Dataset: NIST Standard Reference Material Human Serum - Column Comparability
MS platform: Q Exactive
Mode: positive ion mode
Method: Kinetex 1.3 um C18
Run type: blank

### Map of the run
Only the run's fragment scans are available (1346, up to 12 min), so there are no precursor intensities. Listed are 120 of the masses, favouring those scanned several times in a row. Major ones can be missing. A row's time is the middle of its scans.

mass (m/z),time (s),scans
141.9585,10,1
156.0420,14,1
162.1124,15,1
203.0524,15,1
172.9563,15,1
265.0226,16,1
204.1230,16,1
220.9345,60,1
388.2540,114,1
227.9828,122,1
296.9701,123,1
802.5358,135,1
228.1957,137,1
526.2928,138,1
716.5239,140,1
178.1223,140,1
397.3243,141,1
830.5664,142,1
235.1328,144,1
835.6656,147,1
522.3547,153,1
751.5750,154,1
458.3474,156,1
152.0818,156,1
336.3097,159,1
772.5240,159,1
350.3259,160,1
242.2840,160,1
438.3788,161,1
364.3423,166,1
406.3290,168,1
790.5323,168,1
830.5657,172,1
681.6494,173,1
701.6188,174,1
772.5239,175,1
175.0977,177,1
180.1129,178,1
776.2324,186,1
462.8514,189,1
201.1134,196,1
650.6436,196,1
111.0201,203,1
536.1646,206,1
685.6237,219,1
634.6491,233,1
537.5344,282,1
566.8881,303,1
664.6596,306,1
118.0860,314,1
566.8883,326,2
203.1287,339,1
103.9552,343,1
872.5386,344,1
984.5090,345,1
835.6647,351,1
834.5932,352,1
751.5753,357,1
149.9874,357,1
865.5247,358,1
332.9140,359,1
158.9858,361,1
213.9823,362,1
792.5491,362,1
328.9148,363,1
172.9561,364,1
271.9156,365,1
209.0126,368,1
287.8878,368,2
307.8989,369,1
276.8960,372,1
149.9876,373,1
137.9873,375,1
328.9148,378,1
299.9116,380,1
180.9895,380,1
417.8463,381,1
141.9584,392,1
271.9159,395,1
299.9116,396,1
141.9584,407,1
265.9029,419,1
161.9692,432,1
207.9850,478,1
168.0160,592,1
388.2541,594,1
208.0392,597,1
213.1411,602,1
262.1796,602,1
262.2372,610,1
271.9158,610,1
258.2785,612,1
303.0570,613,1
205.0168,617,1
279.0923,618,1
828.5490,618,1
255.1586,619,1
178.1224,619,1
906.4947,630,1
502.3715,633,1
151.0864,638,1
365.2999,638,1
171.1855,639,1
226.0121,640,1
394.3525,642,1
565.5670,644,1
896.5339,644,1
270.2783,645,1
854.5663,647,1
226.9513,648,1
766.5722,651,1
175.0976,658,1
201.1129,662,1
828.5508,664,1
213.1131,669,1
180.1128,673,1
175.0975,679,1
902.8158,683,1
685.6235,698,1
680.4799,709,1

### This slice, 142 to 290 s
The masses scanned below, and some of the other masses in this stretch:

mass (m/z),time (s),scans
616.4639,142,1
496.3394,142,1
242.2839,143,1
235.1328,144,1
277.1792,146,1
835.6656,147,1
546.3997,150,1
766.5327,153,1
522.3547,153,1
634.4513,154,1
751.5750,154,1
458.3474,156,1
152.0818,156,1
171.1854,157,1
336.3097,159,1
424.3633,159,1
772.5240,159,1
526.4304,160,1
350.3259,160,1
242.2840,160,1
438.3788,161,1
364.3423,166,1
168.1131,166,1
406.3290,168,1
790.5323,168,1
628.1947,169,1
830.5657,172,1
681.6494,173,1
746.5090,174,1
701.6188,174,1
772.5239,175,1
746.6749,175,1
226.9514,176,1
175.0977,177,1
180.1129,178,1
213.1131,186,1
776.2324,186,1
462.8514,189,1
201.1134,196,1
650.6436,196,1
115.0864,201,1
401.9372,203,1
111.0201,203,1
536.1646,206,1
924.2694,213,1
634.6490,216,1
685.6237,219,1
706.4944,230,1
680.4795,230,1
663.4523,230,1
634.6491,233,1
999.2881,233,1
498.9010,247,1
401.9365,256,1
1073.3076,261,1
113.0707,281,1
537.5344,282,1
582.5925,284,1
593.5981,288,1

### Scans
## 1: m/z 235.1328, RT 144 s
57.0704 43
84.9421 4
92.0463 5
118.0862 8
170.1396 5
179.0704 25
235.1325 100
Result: Ion formula C14H19O3+; adduct and structure open.
Assigned peaks: 57.0704 C4H9+ | 179.0704 C10H11O3+ loss of C4H8 | 235.1325 C14H19O3+ precursor

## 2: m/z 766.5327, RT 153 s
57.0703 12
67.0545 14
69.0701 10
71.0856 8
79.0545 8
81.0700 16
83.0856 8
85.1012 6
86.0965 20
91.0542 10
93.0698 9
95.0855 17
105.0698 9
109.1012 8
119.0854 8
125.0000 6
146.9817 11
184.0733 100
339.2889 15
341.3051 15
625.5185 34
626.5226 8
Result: Ion formula C43H77NO8P+; adduct and structure open. Class: Glycerophospholipids.
Assigned peaks: 57.0703 C4H9+ | 67.0545 C5H7+ | 69.0701 C5H9+ | 71.0856 C5H11+ | 79.0545 C6H7+ | 81.0700 C6H9+ | 83.0856 C6H11+ | 85.1012 C6H13+ | 86.0965 C5H12N+ | 91.0542 C7H7+ | 93.0698 C7H9+ | 95.0855 C7H11+ | 105.0698 C8H9+ | 109.1012 C8H13+ | 119.0854 C9H11+ | 125.0000 C2H6O4P+ | 184.0733 C5H15NO4P+ | 339.2889 C21H39O3+ | 341.3051 C21H41O3+ | 625.5185 C41H69O4+

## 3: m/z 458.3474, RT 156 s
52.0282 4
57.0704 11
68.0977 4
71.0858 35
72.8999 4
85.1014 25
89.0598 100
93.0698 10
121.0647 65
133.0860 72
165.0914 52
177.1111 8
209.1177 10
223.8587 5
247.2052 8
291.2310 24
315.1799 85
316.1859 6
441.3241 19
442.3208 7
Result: Ion formula C25H48NO6+; adduct and structure open. Class: Benzene and substituted derivatives.
Assigned peaks: 57.0704 C4H9+ | 71.0858 C5H11+ | 85.1014 C6H13+ | 93.0698 C7H9+ | 121.0647 C8H9O+ | 165.0914 C10H13O2+ | 209.1177 C12H17O3+ | 247.2052 C17H27O+ | 315.1799 C16H27O6+

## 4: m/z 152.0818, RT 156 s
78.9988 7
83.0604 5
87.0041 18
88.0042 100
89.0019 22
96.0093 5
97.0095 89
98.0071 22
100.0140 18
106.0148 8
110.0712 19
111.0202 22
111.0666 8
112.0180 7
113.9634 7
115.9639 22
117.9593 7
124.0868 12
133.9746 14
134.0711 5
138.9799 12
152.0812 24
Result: Ion formula probably C7H10N3O+. Much of the strong signal is not assigned to this ion.

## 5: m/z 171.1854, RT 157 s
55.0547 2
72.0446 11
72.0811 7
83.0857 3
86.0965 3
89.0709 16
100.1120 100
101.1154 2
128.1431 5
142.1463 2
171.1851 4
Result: Ion C10H23N2+, likely [M+H]+ of C10H22N2; structure open.
Assigned peaks: 72.0811 C4H10N+ loss of C6H13N | 100.1120 C6H14N+ loss of C4H9N | 128.1431 C8H18N+ loss of C2H5N | 171.1851 C10H23N2+ precursor

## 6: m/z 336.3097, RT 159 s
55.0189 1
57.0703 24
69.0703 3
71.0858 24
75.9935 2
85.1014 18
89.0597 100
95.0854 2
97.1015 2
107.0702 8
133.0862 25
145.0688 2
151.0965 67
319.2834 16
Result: [M+NH4]+ of C18H38O4; probably Triethylene Glycol Monododecyl Ether, CCCCCCCCCCCCOCCOCCOCCO or a near isomer. Class: Organooxygen compounds.
Assigned peaks: 57.0703 C4H9+ | 71.0858 C5H11+ | 85.1014 C6H13+ | 107.0702 C4H11O3+ | 151.0965 C6H15O4+ | 319.2834 C18H39O4+ loss of NH3

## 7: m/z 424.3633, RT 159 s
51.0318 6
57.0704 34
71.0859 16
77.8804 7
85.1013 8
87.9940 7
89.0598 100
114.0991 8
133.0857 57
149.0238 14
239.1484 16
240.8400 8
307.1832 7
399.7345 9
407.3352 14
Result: [M+NH4]+ of C22H46O6; probably Laureth-5, CCCCCCCCCCCCOCCOCCOCCOCCOCCO or a near isomer. Class: Organooxygen compounds.
Ranked candidates for C22H46O6 [M+NH4]+: Laureth-5, CCCCCCCCCCCCOCCOCCOCCOCCOCCO 0.47 | CCCCCC(C)CCCCCOCCOCCOCCOCCOCCO 0.07 | CCCCCCCCC(C)CCOCCOCCOCCOCCOCCO 0.06 | CCCCCCC(C)CCCCOCCOCCOCCOCCOCCO 0.03 | not listed 0.37
Assigned peaks: 57.0704 C4H9+ | 71.0859 C5H11+ | 85.1013 C6H13+ | 239.1484 C10H23O6+ | 407.3352 C22H47O6+ loss of NH3

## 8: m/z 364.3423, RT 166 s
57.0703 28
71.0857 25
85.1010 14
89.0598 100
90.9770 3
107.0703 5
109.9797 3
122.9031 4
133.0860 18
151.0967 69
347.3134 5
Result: Ion C20H46NO4+, likely [M+NH4]+ of C20H42O4; structure open. Class: Organooxygen compounds.
Ranked candidates for C20H42O4 [M+NH4]+: 2-[2-(2-tetradecoxyethoxy)ethoxy]ethanol, CCCCCCCCCCCCCCOCCOCCOCCO 0.62 | not listed 0.38
Assigned peaks: 57.0703 C4H9+ | 71.0857 C5H11+ | 85.1010 C6H13+ | 107.0703 C4H11O3+ | 151.0967 C6H15O4+ | 347.3134 C20H43O4+ loss of NH3

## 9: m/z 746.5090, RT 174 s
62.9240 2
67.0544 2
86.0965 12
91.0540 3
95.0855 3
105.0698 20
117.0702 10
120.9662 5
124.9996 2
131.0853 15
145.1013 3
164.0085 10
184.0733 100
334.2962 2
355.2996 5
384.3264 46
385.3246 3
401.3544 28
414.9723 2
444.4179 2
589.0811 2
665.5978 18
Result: Ion formula probably C43H73NO7P+.
Assigned peaks: 86.0965 C5H12N+ | 105.0698 C8H9+ | 117.0702 C9H9+ | 131.0853 C10H11+ | 184.0733 C5H15NO4P+ | 355.2996 C25H39O+ | 384.3264 C26H42NO+

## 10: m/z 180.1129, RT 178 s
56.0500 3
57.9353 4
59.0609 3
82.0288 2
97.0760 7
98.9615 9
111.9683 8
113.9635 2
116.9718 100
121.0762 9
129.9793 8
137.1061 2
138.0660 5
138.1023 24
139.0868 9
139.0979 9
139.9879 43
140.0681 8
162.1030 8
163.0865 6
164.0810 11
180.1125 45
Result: Ion C9H14N3O+, likely [M+H]+ of C9H13N3O; structure open. Much of the strong signal is not assigned to this ion.

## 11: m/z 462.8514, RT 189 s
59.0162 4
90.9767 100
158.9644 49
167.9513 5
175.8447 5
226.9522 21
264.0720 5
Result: Likely salt cluster ion: C4H8O10Cl2Na6K+.

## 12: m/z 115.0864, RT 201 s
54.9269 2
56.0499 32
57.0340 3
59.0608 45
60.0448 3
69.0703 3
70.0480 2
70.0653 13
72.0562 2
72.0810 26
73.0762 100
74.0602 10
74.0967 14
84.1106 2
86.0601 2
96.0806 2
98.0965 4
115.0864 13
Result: Ion C5H11N2O+, likely [M+H]+ of C5H10N2O; structure open.
Ranked candidates for C5H10N2O [M+H]+: N-(1-aminopropylidene)acetamide, CCC(N)=NC(C)=O 0.12 | N-ethanimidoyl-N-methylacetamide, CC(=N)N(C)C(C)=O 0.05 | not listed 0.83
Assigned peaks: 56.0499 C3H6N+ loss of C2H5NO | 59.0608 C2H7N2+ loss of C3H4O | 70.0653 C4H8N+ loss of CH3NO | 72.0810 C4H10N+ loss of HNCO | 73.0762 C3H9N2+ loss of C2H2O | 74.0602 C3H8NO+ loss of C2H3N | 115.0864 C5H11N2O+ precursor

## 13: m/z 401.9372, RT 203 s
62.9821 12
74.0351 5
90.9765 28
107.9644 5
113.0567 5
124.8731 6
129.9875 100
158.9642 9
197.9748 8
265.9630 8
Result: Reads as inorganic or metal-containing ion.

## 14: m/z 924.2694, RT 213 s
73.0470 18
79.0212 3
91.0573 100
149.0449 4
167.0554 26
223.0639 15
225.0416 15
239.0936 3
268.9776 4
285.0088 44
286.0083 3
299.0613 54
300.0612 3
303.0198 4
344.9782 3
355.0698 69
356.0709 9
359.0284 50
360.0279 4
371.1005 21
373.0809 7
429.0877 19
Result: Reads as siloxane background ion.

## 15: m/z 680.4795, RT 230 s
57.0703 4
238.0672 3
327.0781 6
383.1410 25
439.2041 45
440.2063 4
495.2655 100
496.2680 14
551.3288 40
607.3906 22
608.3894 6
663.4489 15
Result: [M+NH4]+ of C42H63O4P: Tris(2,4-di-tert-butylphenyl)phosphate, CC(C)(C)c1ccc(OP(=O)(Oc2ccc(C(C)(C)C)cc2C(C)(C)C)Oc2ccc(C(C)(C)C)cc2C(C)(C)C)c(C(C)(C)C)c1, or an isomer much like it. Class: Organic phosphoric acids and derivatives.
Ranked candidates for C42H63O4P [M+NH4]+: Tris(2,4-di-tert-butylphenyl)phosphate, CC(C)(C)c1ccc(OP(=O)(Oc2ccc(C(C)(C)C)cc2C(C)(C)C)Oc2ccc(C(C)(C)C)cc2C(C)(C)C)c(C(C)(C)C)c1 0.49 | not listed 0.51
Assigned peaks: 57.0703 C4H9+ | 327.0781 C18H16O4P+ | 383.1410 C22H24O4P+ | 439.2041 C26H32O4P+ | 495.2655 C30H40O4P+ | 551.3288 C34H48O4P+ | 607.3906 C38H56O4P+ loss of C4H11N | 608.3894 C37H55NO4P+ loss of C5H12

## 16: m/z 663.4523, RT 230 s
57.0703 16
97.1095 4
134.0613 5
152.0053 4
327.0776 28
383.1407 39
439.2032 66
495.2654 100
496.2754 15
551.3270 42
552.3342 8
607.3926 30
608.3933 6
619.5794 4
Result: Appears at about the same time as scan 15, and the two masses fit one molecule, C42H63O4P, as [M+NH4]+ there and [M+H]+ here. [M+H]+, C42H63O4P, CC(C)(C)c1ccc(OP(=O)(Oc2ccc(C(C)(C)C)cc2C(C)(C)C)Oc2ccc(C(C)(C)C)cc2C(C)(C)C)c(C(C)(C)C)c1, Tris(2,4-di-tert-butylphenyl)phosphate [level 2]. (Organic acids and derivatives > Organic phosphoric acids and derivatives).
Assigned peaks: 327.0776 C18H16O4P+ | 383.1407 C22H24O4P+ | 439.2032 C26H32O4P+ | 495.2654 C30H40O4P+ | 496.2754 C30H41O4P+• | 551.3270 C34H48O4P+ | 607.3926 C38H56O4P+ loss of C4H8

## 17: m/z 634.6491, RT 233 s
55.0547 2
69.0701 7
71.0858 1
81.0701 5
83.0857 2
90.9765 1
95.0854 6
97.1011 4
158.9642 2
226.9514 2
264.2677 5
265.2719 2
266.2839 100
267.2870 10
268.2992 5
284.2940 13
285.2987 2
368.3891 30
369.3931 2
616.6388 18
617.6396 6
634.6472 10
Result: Ion formula C42H84NO2+; adduct and structure open.
Assigned peaks: 69.0701 C5H9+ | 81.0701 C6H9+ | 95.0854 C7H11+ | 97.1011 C7H13+ | 264.2677 C18H34N+ | 266.2839 C18H36N+ | 268.2992 C18H38N+ | 284.2940 C18H38NO+ | 368.3891 C24H50NO+ | 616.6388 C42H82NO+ loss of H2O | 634.6472 C42H84NO2+ precursor

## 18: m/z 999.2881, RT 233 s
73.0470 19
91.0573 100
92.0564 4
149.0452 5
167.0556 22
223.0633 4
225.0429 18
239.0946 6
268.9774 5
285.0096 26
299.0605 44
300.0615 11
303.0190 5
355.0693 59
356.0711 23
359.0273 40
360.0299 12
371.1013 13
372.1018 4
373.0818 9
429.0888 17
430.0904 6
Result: Reads as siloxane background ion.

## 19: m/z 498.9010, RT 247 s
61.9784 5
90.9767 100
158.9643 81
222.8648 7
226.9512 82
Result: Reads as salt cluster ion.

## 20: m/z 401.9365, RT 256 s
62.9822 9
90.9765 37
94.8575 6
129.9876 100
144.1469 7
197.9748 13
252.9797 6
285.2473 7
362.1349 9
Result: Reads as inorganic or metal-containing ion.

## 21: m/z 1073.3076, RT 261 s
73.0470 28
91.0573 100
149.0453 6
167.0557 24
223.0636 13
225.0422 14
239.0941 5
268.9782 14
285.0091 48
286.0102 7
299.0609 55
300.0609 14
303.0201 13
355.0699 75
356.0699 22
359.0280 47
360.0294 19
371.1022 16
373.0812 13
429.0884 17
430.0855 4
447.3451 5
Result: Reads as siloxane background ion.

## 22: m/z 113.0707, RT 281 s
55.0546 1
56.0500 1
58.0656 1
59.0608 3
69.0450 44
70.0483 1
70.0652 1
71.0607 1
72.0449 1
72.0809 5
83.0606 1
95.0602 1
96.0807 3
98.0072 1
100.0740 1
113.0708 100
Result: Ion C5H9N2O+, likely [M+H]+ of C5H8N2O; structure open.
Ranked candidates for C5H8N2O [M+H]+: OCCn1ccnc1 0.14 | not listed 0.86
Assigned peaks: 59.0608 C2H7N2+ loss of C3H2O | 69.0450 C3H5N2+ loss of C2H4O | 113.0708 C5H9N2O+ precursor

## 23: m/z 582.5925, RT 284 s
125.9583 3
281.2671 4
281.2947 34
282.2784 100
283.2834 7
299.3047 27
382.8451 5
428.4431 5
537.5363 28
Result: Tentatively N-[2-(hexadecanoylamino)ethyl]octadecanamide, CCCCCCCCCCCCCCCCCC(=O)NCCNC(=O)CCCCCCCCCCCCCCC or a related isomer (C36H72N2O2, [M+NH4]+).
Assigned peaks: 281.2947 C18H37N2+ | 282.2784 C18H36NO+ | 299.3047 C18H39N2O+ | 537.5363 C34H69N2O2+ loss of C2H7N

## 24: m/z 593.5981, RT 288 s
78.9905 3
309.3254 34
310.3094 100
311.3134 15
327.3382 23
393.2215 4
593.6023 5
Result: Tentatively CCCCCCCCCCCCCCCCCC(=O)NCCNC(=O)CCCCCCCCCCCCCCCCC or a related isomer (C38H76N2O2, [M+H]+). Class: Fatty Acyls.
Ranked candidates for C38H76N2O2 [M+H]+: CCCCCCCCCCCCCCCCCC(=O)NCCNC(=O)CCCCCCCCCCCCCCCCC 0.44 | not listed 0.56
Assigned peaks: 309.3254 C20H41N2+ | 310.3094 C20H40NO+ | 327.3382 C20H43N2O+ | 593.6023 C38H77N2O2+ precursor

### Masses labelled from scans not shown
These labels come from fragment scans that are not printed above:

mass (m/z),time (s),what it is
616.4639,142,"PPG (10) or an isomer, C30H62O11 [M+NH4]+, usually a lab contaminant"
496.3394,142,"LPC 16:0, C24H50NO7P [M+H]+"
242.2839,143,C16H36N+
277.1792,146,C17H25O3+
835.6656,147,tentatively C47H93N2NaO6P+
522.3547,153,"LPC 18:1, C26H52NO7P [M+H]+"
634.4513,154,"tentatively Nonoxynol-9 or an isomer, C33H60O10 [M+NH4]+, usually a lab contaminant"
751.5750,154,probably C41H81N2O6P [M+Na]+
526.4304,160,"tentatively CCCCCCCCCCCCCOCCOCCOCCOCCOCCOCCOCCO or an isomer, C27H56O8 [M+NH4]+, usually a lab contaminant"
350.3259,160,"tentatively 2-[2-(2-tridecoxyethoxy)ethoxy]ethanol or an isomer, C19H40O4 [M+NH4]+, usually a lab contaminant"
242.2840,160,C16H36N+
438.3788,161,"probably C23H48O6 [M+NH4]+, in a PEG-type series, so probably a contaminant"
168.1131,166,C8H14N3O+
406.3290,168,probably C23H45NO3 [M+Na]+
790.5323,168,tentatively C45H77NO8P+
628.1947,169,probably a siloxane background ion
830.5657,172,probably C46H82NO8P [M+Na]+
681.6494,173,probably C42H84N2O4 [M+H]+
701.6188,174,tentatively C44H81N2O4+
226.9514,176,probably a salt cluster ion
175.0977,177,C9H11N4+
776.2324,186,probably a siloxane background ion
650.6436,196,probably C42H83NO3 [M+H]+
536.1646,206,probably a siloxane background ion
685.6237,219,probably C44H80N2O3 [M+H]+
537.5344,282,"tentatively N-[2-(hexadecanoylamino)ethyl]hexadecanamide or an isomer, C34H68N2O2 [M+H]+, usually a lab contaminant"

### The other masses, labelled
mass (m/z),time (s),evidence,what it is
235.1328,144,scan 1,C14H19O3+
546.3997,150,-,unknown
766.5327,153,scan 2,C43H77NO8P+
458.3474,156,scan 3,C25H48NO6+
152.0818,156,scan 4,tentatively C7H10N3O+ (the spectrum may be mixed)
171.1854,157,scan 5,probably C10H22N2 [M+H]+
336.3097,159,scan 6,"likely Triethylene Glycol Monododecyl Ether or an isomer, C18H38O4 [M+NH4]+, usually a lab contaminant"
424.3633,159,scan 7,"likely Laureth-5 or an isomer, C22H46O6 [M+NH4]+, usually a lab contaminant"
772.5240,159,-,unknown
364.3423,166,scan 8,probably C20H42O4 [M+NH4]+
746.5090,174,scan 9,tentatively C43H73NO7P+
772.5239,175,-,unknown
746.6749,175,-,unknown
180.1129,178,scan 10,probably C9H13N3O [M+H]+ (the spectrum may be mixed)
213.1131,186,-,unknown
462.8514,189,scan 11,probably a salt cluster ion
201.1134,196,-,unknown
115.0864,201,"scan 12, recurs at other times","probably C5H10N2O [M+H]+ (perhaps background, or a peak's tail)"
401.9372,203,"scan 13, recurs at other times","probably an inorganic or metal-containing ion (perhaps background, or a peak's tail)"
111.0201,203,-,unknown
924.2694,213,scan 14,probably a siloxane background ion
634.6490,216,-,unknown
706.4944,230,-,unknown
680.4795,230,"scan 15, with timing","probably [M+NH4]+ of the molecule that gives 663.4523 (putatively Tris(2,4-di-tert-butylphenyl)phosphate), usually a lab contaminant"
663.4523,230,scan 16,"putatively Tris(2,4-di-tert-butylphenyl)phosphate, C42H63O4P [M+H]+, usually a lab contaminant"
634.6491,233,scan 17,C42H84NO2+
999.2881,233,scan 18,probably a siloxane background ion
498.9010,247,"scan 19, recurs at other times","probably a salt cluster ion (perhaps background, or a peak's tail)"
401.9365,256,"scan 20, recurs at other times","probably an inorganic or metal-containing ion (perhaps background, or a peak's tail)"
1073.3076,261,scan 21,probably a siloxane background ion
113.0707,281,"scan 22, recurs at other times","probably C5H8N2O [M+H]+ (perhaps background, or a peak's tail)"
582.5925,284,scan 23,"tentatively N-[2-(hexadecanoylamino)ethyl]octadecanamide or an isomer, C36H72N2O2 [M+NH4]+, usually a lab contaminant"
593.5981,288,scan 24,"tentatively CCCCCCCCCCCCCCCCCC(=O)NCCNC(=O)CCCCCCCCCCCCCCCCC or an isomer, C38H76N2O2 [M+H]+, usually a lab contaminant"

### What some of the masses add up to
- At 230 s, 2 masses probably come from one molecule, putatively Tris(2,4-di-tert-butylphenyl)phosphate (C42H63O4P), usually a lab contaminant: 663.4523 [M+H]+ and 680.4795 [M+NH4]+.